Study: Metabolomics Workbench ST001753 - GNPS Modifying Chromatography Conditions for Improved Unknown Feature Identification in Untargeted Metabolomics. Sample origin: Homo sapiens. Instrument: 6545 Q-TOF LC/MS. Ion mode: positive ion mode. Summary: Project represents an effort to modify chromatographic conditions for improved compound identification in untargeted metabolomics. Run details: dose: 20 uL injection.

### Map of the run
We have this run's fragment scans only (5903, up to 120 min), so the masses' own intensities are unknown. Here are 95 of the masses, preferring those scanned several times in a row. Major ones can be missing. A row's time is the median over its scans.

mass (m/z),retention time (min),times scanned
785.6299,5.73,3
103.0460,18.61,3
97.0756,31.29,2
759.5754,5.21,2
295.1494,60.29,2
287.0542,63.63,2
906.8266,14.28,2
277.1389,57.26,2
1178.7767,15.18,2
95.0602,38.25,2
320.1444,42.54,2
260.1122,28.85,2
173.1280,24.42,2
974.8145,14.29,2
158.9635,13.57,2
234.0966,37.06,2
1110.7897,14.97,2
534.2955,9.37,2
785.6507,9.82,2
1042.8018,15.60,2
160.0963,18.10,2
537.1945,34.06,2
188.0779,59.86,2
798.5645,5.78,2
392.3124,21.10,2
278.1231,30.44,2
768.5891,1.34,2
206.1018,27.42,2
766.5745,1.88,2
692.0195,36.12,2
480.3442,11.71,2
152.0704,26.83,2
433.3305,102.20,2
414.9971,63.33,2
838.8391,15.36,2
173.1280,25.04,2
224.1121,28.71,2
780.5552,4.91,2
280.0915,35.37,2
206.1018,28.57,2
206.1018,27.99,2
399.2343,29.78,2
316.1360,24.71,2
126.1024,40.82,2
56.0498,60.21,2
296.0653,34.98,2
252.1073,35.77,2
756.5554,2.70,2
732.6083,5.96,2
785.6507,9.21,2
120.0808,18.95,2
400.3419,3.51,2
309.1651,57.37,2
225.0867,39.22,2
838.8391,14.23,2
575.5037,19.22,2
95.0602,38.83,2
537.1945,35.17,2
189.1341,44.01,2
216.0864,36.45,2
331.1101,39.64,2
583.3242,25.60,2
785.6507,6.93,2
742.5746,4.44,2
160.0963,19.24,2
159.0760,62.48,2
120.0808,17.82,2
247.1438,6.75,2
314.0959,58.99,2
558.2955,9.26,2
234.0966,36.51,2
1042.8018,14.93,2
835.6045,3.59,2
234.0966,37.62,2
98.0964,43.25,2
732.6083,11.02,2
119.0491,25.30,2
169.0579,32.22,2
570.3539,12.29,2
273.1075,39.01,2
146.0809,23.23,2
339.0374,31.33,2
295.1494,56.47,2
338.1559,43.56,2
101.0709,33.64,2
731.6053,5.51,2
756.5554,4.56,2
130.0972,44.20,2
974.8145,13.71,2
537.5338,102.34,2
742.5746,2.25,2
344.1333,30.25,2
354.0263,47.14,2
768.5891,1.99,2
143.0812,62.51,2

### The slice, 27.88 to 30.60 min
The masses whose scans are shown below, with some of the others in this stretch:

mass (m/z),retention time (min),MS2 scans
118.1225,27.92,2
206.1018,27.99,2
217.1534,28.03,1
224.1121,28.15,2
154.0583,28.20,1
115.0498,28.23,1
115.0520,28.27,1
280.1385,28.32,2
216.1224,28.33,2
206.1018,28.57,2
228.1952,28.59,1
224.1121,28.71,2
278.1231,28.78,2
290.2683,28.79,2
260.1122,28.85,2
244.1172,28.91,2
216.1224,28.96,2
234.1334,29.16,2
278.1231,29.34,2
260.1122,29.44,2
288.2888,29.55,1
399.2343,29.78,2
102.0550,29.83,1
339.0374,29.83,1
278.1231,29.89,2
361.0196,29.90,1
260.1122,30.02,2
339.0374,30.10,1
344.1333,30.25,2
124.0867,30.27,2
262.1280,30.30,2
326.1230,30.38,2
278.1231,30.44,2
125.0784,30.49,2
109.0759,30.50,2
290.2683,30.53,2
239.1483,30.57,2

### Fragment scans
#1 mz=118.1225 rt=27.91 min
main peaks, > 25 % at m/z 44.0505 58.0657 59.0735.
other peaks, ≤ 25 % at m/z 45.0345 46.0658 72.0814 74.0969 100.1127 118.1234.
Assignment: Likely N,N-Diethylethanolamine, CCN(CC)CCO (C6H15NO, [M+H]+). Estimated probability 0.80. Likely class: Organonitrogen compounds.
Peaks:
- 44.0505: C2H6N+ (loss of C4H10O)
- 45.0345: C2H5O+ (loss of C4H11N)
- 58.0657: C3H8N+ (loss of C3H8O)
- 72.0814: C4H10N+ (loss of C2H6O)
- 74.0969: C4H12N+ (loss of C2H4O)
- 100.1127: C6H14N+ (loss of H2O)
- 118.1234: precursor
Structure candidates for C6H15NO [M+H]+, most likely first:
- N,N-Diethylethanolamine, CCN(CC)CCO, p=80%
- not listed, p=20%

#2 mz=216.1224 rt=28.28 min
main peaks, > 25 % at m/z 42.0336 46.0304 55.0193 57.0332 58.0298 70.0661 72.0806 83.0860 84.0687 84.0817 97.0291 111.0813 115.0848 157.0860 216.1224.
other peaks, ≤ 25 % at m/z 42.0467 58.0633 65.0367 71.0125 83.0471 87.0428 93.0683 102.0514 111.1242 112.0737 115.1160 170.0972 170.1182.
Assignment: Ion C10H18NO4+, likely [M+H]+ of C10H17NO4; structure open. Estimated probability 0.92.
Peaks:
- 42.0336: C2H4N+ (loss of C8H14O4)
- 57.0332: C3H5O+ (loss of C7H13NO3)
- 58.0298: C2H4NO+ (loss of C8H14O3)
- 70.0661: C4H8N+ (loss of C6H10O4)
- 71.0125: C3H3O2+ (loss of C7H15NO2)
- 72.0806: C4H10N+ (loss of C6H8O4)
- 83.0860: C6H11+ (loss of C4H7NO4)
- 84.0817: C5H10N+ (loss of C5H8O4)
- 97.0291: C5H5O2+ (loss of C5H13NO2)
- 111.0813: C7H11O+ (loss of C3H7NO3)
- 157.0860: C8H13O3+ (loss of C2H5NO)
- 216.1224: precursor

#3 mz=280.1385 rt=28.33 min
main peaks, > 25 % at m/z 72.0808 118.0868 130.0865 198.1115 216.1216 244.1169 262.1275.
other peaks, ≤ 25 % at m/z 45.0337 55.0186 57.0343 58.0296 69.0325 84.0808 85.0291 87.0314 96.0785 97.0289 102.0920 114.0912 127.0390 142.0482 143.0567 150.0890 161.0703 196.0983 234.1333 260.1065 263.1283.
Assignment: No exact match. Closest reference: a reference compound, CC(C)(C)C(N)C(=O)OCC(=O)C(O)C(O)C(O)CO ([M+H]+ 294.1547), shifted by -14.0157 (-CH2). 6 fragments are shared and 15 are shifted. So [M+H]+ of C11H21NO7. Suggests one CH2 fewer (demethylated form or lower homolog). The formula is firmer than the structure.
Peaks:
- 72.0808: C4H10N+
- 84.0808: C5H10N+ (loss of C6H12O7)
- 85.0291: C4H5O2+ (loss of C7H17NO5)
- 97.0289: C5H5O2+
- 102.0920: C5H12NO+ (loss of C6H10O6)
- 114.0912: C6H12NO+ (loss of C5H10O6)
- 118.0868: C5H12NO2+ (loss of C6H10O5)
- 130.0865: C6H12NO2+ (loss of C5H10O5)
- 198.1115: C10H16NO3+
- 216.1216: C10H18NO4+ (loss of CH2O2 + H2O)
- 234.1333: C10H20NO5+ (loss of CH2O2)
- 244.1169: C11H18NO5+ (loss of 2 H2O)
- 262.1275: C11H20NO6+ (loss of H2O)

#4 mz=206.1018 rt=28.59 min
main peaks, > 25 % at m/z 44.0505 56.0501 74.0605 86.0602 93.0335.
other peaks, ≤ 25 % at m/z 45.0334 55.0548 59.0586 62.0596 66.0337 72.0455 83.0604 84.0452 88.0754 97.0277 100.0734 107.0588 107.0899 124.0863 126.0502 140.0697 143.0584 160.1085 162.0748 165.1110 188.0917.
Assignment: Best ion formula, uncertain: C8H16NO5+. Estimated probability 0.67.
Peaks:
- 44.0505: C2H6N+ (loss of C6H10O5)
- 45.0334: C2H5O+ (loss of C6H11NO4)
- 56.0501: C3H6N+ (loss of C5H10O5)
- 66.0337: C4H4N+
- 72.0455: C3H6NO+ (loss of C5H10O4)
- 74.0605: C3H8NO+ (loss of C5H8O4)
- 84.0452: C4H6NO+ (loss of C4H10O4)
- 86.0602: C4H8NO+ (loss of C4H8O4)
- 88.0754: C4H10NO+ (loss of C4H6O4)
- 93.0335: C6H5O+
- 97.0277: C5H5O2+
- 140.0697: C7H10NO2+
- 162.0748: C6H12NO4+ (loss of C2H4O)

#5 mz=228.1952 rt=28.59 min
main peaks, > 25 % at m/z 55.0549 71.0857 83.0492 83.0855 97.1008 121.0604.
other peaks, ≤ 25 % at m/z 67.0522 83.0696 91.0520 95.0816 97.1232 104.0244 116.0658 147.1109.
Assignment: Ion formula C13H26NO2+; adduct and structure open. Estimated probability 0.99.
Peaks:
- 55.0549: C4H7+ (loss of C9H19NO2)
- 71.0857: C5H11+ (loss of C8H15NO2)
- 83.0492: C5H7O+ (loss of C8H19NO)
- 83.0855: C6H11+ (loss of C7H15NO2)
- 97.1008: C7H13+ (loss of C6H13NO2)

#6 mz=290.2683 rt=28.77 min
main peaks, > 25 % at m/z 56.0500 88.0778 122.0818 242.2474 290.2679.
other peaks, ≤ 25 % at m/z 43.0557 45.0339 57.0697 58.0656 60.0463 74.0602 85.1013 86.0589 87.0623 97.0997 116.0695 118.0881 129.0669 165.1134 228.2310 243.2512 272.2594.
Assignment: Ion formula C16H36NO3+; adduct and structure open. Estimated probability 0.99. Likely class: Organonitrogen compounds.
Peaks:
- 45.0339: C2H5O+
- 56.0500: C3H6N+
- 57.0697: C4H9+
- 58.0656: C3H8N+
- 74.0602: C3H8NO+
- 85.1013: C6H13+
- 86.0589: C4H8NO+
- 116.0695: C5H10NO2+
- 122.0818: C4H12NO3+ (loss of C12H24)
- 228.2310: C14H30NO+ (loss of C2H6O2)
- 242.2474: C15H32NO+ (loss of CH4O2)
- 272.2594: C16H34NO2+ (loss of H2O)
- 290.2679: precursor
Structure candidates for C16H35NO3 [M+H]+, most likely first:
- N,N-bis(2-hydroxyethyl)dodecan-1-amine oxide, CCCCCCCCCCCC[N+]([O-])(CCO)CCO, p=52%
- not listed, p=48%

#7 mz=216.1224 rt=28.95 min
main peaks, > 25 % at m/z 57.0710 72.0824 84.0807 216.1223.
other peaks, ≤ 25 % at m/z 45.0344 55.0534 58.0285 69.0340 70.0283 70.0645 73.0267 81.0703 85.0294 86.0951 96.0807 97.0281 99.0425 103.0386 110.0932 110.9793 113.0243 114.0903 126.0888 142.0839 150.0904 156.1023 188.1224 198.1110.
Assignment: Ion formula C10H18NO4+; adduct and structure open. Estimated probability 1.00.
Peaks:
- 45.0344: C2H5O+ (loss of C8H13NO3)
- 55.0534: C4H7+ (loss of C6H11NO4)
- 57.0710: C4H9+ (loss of C6H9NO4)
- 58.0285: C2H4NO+ (loss of C8H14O3)
- 69.0340: C4H5O+ (loss of C6H13NO3)
- 70.0283: C3H4NO+ (loss of C7H14O3)
- 70.0645: C4H8N+ (loss of C6H10O4)
- 81.0703: C6H9+ (loss of C4H9NO4)
- 84.0807: C5H10N+ (loss of C5H8O4)
- 85.0294: C4H5O2+ (loss of C6H13NO2)
- 96.0807: C6H10N+ (loss of C4H8O4)
- 97.0281: C5H5O2+ (loss of C5H13NO2)
- 103.0386: C4H7O3+ (loss of C6H11NO)
- 113.0243: C5H5O3+ (loss of C5H13NO)
- 114.0903: C6H12NO+ (loss of C4H6O3)
- 150.0904: C9H12NO+
- 156.1023: C8H14NO2+ (loss of C2H4O2)
- 198.1110: C10H16NO3+ (loss of H2O)
- 216.1223: precursor

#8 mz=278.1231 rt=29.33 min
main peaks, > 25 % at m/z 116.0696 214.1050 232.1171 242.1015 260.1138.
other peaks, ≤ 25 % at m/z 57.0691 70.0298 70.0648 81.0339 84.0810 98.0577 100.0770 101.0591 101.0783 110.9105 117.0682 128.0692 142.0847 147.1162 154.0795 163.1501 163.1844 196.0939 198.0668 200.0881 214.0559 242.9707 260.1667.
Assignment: Ion C11H20NO7+, likely [M+H]+ of C11H19NO7; structure open. Estimated probability 0.94. Likely class: Carboxylic acids and derivatives.
Peaks:
- 57.0691: C4H9+
- 70.0298: C3H4NO+
- 70.0648: C4H8N+
- 81.0339: C5H5O+ (loss of C6H15NO6)
- 84.0810: C5H10N+ (loss of C6H10O7)
- 101.0591: C5H9O2+ (loss of C6H11NO5)
- 116.0696: C5H10NO2+ (loss of C6H10O5)
- 232.1171: C10H18NO5+ (loss of CH2O2)
- 242.1015: C11H16NO5+ (loss of 2 H2O)
- 260.1138: C11H18NO6+ (loss of H2O)
Structure candidates for C11H19NO7 [M+H]+, most likely first:
- N-(1-Deoxy-1-fructosyl)proline, O=C(O)C1CCCN1CC1(O)OC(CO)C(O)C1O, p=26%
- O=C(O)C1CCCN1CC1(O)OCC(O)C(O)C1O, p=16%
- O=C(OCC1OC(O)C(O)C(O)C1O)C1CCCN1, p=4%
- O=CC(O)C(O)C(O)C(O)CN1CCCC1C(=O)O (in silico), p=4%
- not listed, p=50%

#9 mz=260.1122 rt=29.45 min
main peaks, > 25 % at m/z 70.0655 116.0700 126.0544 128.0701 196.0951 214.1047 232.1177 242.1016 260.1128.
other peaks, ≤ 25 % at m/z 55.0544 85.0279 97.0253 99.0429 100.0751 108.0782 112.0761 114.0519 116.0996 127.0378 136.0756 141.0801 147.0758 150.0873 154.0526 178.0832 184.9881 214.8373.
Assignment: Ion formula C11H18NO6+; adduct and structure open. Estimated probability 1.00. Likely class: Carboxylic acids and derivatives.
Peaks:
- 55.0544: C4H7+
- 70.0655: C4H8N+ (loss of C7H10O6)
- 85.0279: C4H5O2+ (loss of C7H13NO4)
- 99.0429: C5H7O2+ (loss of C6H11NO4)
- 100.0751: C5H10NO+ (loss of C6H8O5)
- 112.0761: C6H10NO+ (loss of C5H8O5)
- 116.0700: C5H10NO2+ (loss of C6H8O4)
- 126.0544: C6H8NO2+ (loss of C5H10O4)
- 127.0378: C6H7O3+ (loss of C5H11NO3)
- 128.0701: C6H10NO2+ (loss of C5H8O4)
- 136.0756: C8H10NO+ (loss of C3H8O5)
- 232.1177: C10H18NO5+ (loss of CO)
- 242.1016: C11H16NO5+ (loss of H2O)
- 260.1128: precursor
Structure candidates for C11H19NO7 [M+H-H2O]+, most likely first:
- O=C(CN1CCCC1C(=O)O)C(O)C(O)C(O)CO, p=34%
- N-(1-Deoxy-1-fructosyl)proline, O=C(O)C1CCCN1CC1(O)OC(CO)C(O)C1O, p=8%
- not listed, p=58%

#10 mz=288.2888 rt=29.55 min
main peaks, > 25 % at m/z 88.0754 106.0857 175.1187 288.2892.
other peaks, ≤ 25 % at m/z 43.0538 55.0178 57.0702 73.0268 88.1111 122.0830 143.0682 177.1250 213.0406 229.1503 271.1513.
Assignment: Ion formula C17H38NO2+; adduct and structure open. Estimated probability 0.94.
Peaks:
- 43.0538: C3H7+
- 55.0178: C3H3O+
- 57.0702: C4H9+
- 88.0754: C4H10NO+
- 106.0857: C4H12NO2+ (loss of C13H26)
- 288.2892: precursor
Structure candidates for C17H34O2 [M+NH4]+, most likely first:
- Methyl hexadecanoate, CCCCCCCCCCCCCCCC(=O)OC, p=22%
- FA 17:0, CCCCCCCCCCCCCCCCC(=O)O, p=10%
- not listed, p=68%

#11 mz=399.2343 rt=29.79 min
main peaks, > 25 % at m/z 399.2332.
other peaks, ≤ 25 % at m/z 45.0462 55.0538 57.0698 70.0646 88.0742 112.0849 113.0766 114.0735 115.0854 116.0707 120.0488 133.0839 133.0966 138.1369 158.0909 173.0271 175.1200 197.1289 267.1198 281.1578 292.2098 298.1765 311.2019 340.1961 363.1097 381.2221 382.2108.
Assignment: Ion C17H31N6O5+, likely [M+H]+ of C17H30N6O5; structure open. Estimated probability 0.95.
Peaks:
- 55.0538: C4H7+
- 57.0698: C4H9+
- 70.0646: C4H8N+
- 116.0707: C5H10NO2+
- 133.0966: C5H13N2O2+
- 197.1289: C10H17N2O2+
- 267.1198: C10H15N6O3+ (loss of C7H16O2)
- 281.1578: C8H21N6O5+ (loss of C9H10)
- 298.1765: C14H24N3O4+ (loss of C3H7N3O)
- 311.2019: C10H27N6O5+ (loss of C7H4)
- 340.1961: C15H26N5O4+ (loss of C2H5NO)
- 381.2221: C17H29N6O4+ (loss of H2O)
- 382.2108: C17H28N5O5+ (loss of NH3)
- 399.2332: precursor
Structure candidates for C17H30N6O5 [M+H]+, most likely first:
- CC(C)CC(NC(=O)C1CCC(=O)N1)C(=O)NC(CCCN=C(N)N)C(=O)O, p=41%
- Pyroglutamylisoleucylarginine, CCC(C)C(NC(=O)C1CCC(=O)N1)C(=O)NC(CCCN=C(N)N)C(=O)O, p=11%
- not listed, p=48%

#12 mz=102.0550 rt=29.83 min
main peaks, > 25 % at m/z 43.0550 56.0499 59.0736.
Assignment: Ion C4H8NO2+, likely [M+H]+ of C4H7NO2; structure open. Estimated probability 0.90.
Peaks:
- 43.0550: C3H7+ (loss of CHNO2)
- 56.0499: C3H6N+ (loss of CH2O2)
Structure candidates for C4H7NO2 [M+H]+, most likely first:
- Homoserine lactone, NC1CCOC1=O, p=6%
- 2-aminobut-3-enoic acid, C=CC(N)C(=O)O, p=4%
- not listed, p=90%

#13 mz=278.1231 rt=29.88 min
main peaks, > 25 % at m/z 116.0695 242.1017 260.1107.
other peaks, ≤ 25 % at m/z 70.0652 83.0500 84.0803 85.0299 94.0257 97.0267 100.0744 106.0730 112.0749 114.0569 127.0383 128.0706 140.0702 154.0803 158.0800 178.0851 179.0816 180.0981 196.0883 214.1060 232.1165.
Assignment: Ion C11H20NO7+, likely [M+H]+ of C11H19NO7; structure open. Estimated probability 0.95. Likely class: Carboxylic acids and derivatives.
Peaks:
- 70.0652: C4H8N+
- 83.0500: C5H7O+ (loss of C6H13NO6)
- 112.0749: C6H10NO+ (loss of C5H10O6)
- 116.0695: C5H10NO2+ (loss of C6H10O5)
- 127.0383: C6H7O3+ (loss of C5H13NO4)
- 128.0706: C6H10NO2+ (loss of C5H10O5)
- 158.0800: C7H12NO3+ (loss of C4H8O4)
- 178.0851: C10H12NO2+
- 214.1060: C10H16NO4+ (loss of CH2O2 + H2O)
- 232.1165: C10H18NO5+ (loss of CH2O2)
- 242.1017: C11H16NO5+ (loss of 2 H2O)
Structure candidates for C11H19NO7 [M+H]+, most likely first:
- N-(1-Deoxy-1-fructosyl)proline, O=C(O)C1CCCN1CC1(O)OC(CO)C(O)C1O, p=27%
- O=C(O)C1CCCN1CC1(O)OCC(O)C(O)C1O, p=16%
- O=C(OCC1OC(O)C(O)C(O)C1O)C1CCCN1, p=4%
- O=CC(O)C(O)C(O)C(O)CN1CCCC1C(=O)O (in silico), p=4%
- not listed, p=49%

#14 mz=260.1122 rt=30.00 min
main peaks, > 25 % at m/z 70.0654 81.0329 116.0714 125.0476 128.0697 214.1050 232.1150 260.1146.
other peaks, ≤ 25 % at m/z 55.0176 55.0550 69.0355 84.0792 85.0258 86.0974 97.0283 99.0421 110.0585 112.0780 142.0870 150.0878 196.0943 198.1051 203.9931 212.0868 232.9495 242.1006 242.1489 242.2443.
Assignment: Ion formula C11H18NO6+; adduct and structure open. Estimated probability 1.00. Likely class: Carboxylic acids and derivatives.
Peaks:
- 55.0176: C3H3O+
- 55.0550: C4H7+
- 70.0654: C4H8N+ (loss of C7H10O6)
- 81.0329: C5H5O+ (loss of C6H13NO5)
- 86.0974: C5H12N+ (loss of C6H6O6)
- 97.0283: C5H5O2+ (loss of C6H13NO4)
- 116.0714: C5H10NO2+ (loss of C6H8O4)
- 125.0476: C6H7NO2+•
- 128.0697: C6H10NO2+ (loss of C5H8O4)
- 142.0870: C7H12NO2+ (loss of C4H6O4)
- 242.1006: C11H16NO5+ (loss of H2O)
- 260.1146: precursor
Structure candidates for C11H19NO7 [M+H-H2O]+, most likely first:
- O=C(CN1CCCC1C(=O)O)C(O)C(O)C(O)CO, p=34%
- N-(1-Deoxy-1-fructosyl)proline, O=C(O)C1CCCN1CC1(O)OC(CO)C(O)C1O, p=8%
- not listed, p=58%

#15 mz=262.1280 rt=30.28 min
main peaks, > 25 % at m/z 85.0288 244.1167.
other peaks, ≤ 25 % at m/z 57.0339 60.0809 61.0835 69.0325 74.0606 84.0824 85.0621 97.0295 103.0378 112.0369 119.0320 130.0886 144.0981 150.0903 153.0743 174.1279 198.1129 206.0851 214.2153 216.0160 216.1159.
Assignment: Lipid: CAR 4:1;O2 (C11H19NO6, [M+H]+). Only the carbons, unsaturation and extra oxygens of the chain are known.
Peaks:
- 57.0339: C3H5O+
- 60.0809: C3H10N+
- 74.0606: C3H8NO+ (loss of C8H12O5)
- 85.0288: C4H5O2+ (loss of C7H15NO4)
- 97.0295: C5H5O2+ (loss of C6H15NO4)
- 103.0378: C4H7O3+ (loss of C7H13NO3)
- 150.0903: C9H12NO+
- 198.1129: C10H16NO3+ (loss of CH2O2 + H2O)
- 244.1167: C11H18NO5+ (loss of H2O)

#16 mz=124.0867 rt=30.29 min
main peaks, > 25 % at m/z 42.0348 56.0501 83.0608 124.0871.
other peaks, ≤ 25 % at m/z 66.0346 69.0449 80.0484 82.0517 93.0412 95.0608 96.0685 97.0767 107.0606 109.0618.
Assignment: Level 3: related to the [M+H]+ ion of 2,3,5-Trimethylpyrazine, Cc1cnc(C)c(C)n1, with +N -CH (+0.9952 Da). (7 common, 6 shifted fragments) That gives C6H9N3 ([M+H]+). The link is tentative.
Peaks:
- 42.0348: C2H4N+ (loss of C4H6N2)
- 56.0501: C3H6N+ (loss of C3H4N2)
- 66.0346: C4H4N+ (loss of C2H6N2)
- 80.0484: C5H6N+ (loss of CH4N2)
- 83.0608: C4H7N2+ (loss of C2H3N)
- 95.0608: C5H7N2+ (loss of CH3N)
- 97.0767: C5H9N2+ (loss of HCN)
- 107.0606: C6H7N2+ (loss of NH3)
- 124.0871: precursor

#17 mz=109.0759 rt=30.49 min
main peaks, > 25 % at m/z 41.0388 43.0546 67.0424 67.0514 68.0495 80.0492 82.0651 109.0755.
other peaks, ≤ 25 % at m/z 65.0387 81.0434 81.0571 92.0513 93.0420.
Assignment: Ion formula C6H9N2+; adduct and structure open. Estimated probability 1.00.
Peaks:
- 41.0388: C3H5+ (loss of C3H4N2)
- 43.0546: C3H7+ (loss of C3H2N2)
- 65.0387: C5H5+ (loss of CH4N2)
- 68.0495: C4H6N+ (loss of C2H3N)
- 80.0492: C5H6N+ (loss of CH3N)
- 82.0651: C5H8N+ (loss of HCN)
- 109.0755: precursor

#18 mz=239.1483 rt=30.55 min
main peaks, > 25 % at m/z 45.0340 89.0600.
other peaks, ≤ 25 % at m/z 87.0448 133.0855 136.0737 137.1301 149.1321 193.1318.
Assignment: [M+H]+ of C10H22O6; probably pentaethylene glycol, OCCOCCOCCOCCOCCO or a near isomer. Estimated probability 0.79. Likely class: Organooxygen compounds.
Peaks:
- 45.0340: C2H5O+ (loss of C8H18O5)
- 87.0448: C4H7O2+
- 89.0600: C4H9O2+ (loss of C6H14O4)
- 133.0855: C6H13O3+ (loss of C4H10O3)
Structure candidates for C10H22O6 [M+H]+, most likely first:
- pentaethylene glycol, OCCOCCOCCOCCOCCO, p=37%
- not listed, p=63%

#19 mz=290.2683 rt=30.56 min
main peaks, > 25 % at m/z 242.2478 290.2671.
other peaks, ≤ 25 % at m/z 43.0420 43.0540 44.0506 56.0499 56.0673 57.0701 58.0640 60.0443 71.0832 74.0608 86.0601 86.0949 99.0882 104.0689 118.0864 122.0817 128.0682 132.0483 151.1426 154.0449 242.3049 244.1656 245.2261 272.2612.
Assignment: [M+H]+ of C16H35NO3; a weak lead is N,N-bis(2-hydroxyethyl)dodecan-1-amine oxide, CCCCCCCCCCCC[N+]([O-])(CCO)CCO or something close to it. Estimated probability 0.50. Likely class: Organonitrogen compounds.
Peaks:
- 43.0540: C3H7+
- 44.0506: C2H6N+
- 56.0499: C3H6N+
- 57.0701: C4H9+
- 58.0640: C3H8N+
- 60.0443: C2H6NO+
- 74.0608: C3H8NO+
- 86.0601: C4H8NO+
- 118.0864: C5H12NO2+ (loss of C11H24O)
- 122.0817: C4H12NO3+ (loss of C12H24)
- 242.2478: C15H32NO+ (loss of CH4O2)
- 290.2671: precursor
Structure candidates for C16H35NO3 [M+H]+, most likely first:
- N,N-bis(2-hydroxyethyl)dodecan-1-amine oxide, CCCCCCCCCCCC[N+]([O-])(CCO)CCO, p=29%
- not listed, p=71%

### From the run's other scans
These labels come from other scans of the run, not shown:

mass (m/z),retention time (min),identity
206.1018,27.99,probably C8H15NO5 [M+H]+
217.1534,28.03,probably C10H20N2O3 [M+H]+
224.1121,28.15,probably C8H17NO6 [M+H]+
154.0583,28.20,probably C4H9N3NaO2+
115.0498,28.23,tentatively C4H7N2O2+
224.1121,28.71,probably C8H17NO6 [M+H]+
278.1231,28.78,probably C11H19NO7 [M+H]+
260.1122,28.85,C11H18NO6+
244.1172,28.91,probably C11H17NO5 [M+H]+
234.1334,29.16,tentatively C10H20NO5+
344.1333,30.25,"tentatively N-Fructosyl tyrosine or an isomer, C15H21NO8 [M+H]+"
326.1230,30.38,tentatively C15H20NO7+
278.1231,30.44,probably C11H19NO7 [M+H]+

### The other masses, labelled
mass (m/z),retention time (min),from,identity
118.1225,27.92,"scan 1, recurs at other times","likely N,N-Diethylethanolamine, C6H15NO [M+H]+, usually a lab contaminant (perhaps background, or a peak's tail)"
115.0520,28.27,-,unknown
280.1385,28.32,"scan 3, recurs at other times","probably C11H21NO7 [M+H]+ (perhaps background, or a peak's tail)"
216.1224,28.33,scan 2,probably C10H17NO4 [M+H]+
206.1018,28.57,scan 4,tentatively C8H16NO5+
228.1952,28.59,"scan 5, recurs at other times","C13H26NO2+ (perhaps background, or a peak's tail)"
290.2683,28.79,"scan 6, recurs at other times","C16H36NO3+ (perhaps background, or a peak's tail)"
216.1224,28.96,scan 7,C10H18NO4+
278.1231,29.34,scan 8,probably C11H19NO7 [M+H]+
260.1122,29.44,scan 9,C11H18NO6+
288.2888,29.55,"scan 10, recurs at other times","C17H38NO2+ (perhaps background, or a peak's tail)"
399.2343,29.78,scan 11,probably C17H30N6O5 [M+H]+
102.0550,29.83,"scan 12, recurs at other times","probably C4H7NO2 [M+H]+ (perhaps background, or a peak's tail)"
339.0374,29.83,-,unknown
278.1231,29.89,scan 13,probably C11H19NO7 [M+H]+
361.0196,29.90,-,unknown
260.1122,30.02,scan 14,C11H18NO6+
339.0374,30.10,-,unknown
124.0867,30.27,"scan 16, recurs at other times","probably C6H9N3 [M+H]+ (perhaps background, or a peak's tail)"
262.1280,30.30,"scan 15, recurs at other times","CAR 4:1;O2, C11H19NO6 [M+H]+ (perhaps background, or a peak's tail)"
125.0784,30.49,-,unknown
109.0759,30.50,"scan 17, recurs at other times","C6H9N2+ (perhaps background, or a peak's tail)"
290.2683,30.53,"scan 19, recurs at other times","tentatively N,N-bis(2-hydroxyethyl)dodecan-1-amine oxide or an isomer, C16H35NO3 [M+H]+, usually a lab contaminant (perhaps background, or a peak's tail)"
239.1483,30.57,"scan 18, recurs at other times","likely pentaethylene glycol or an isomer, C10H22O6 [M+H]+, usually a lab contaminant (perhaps background, or a peak's tail)"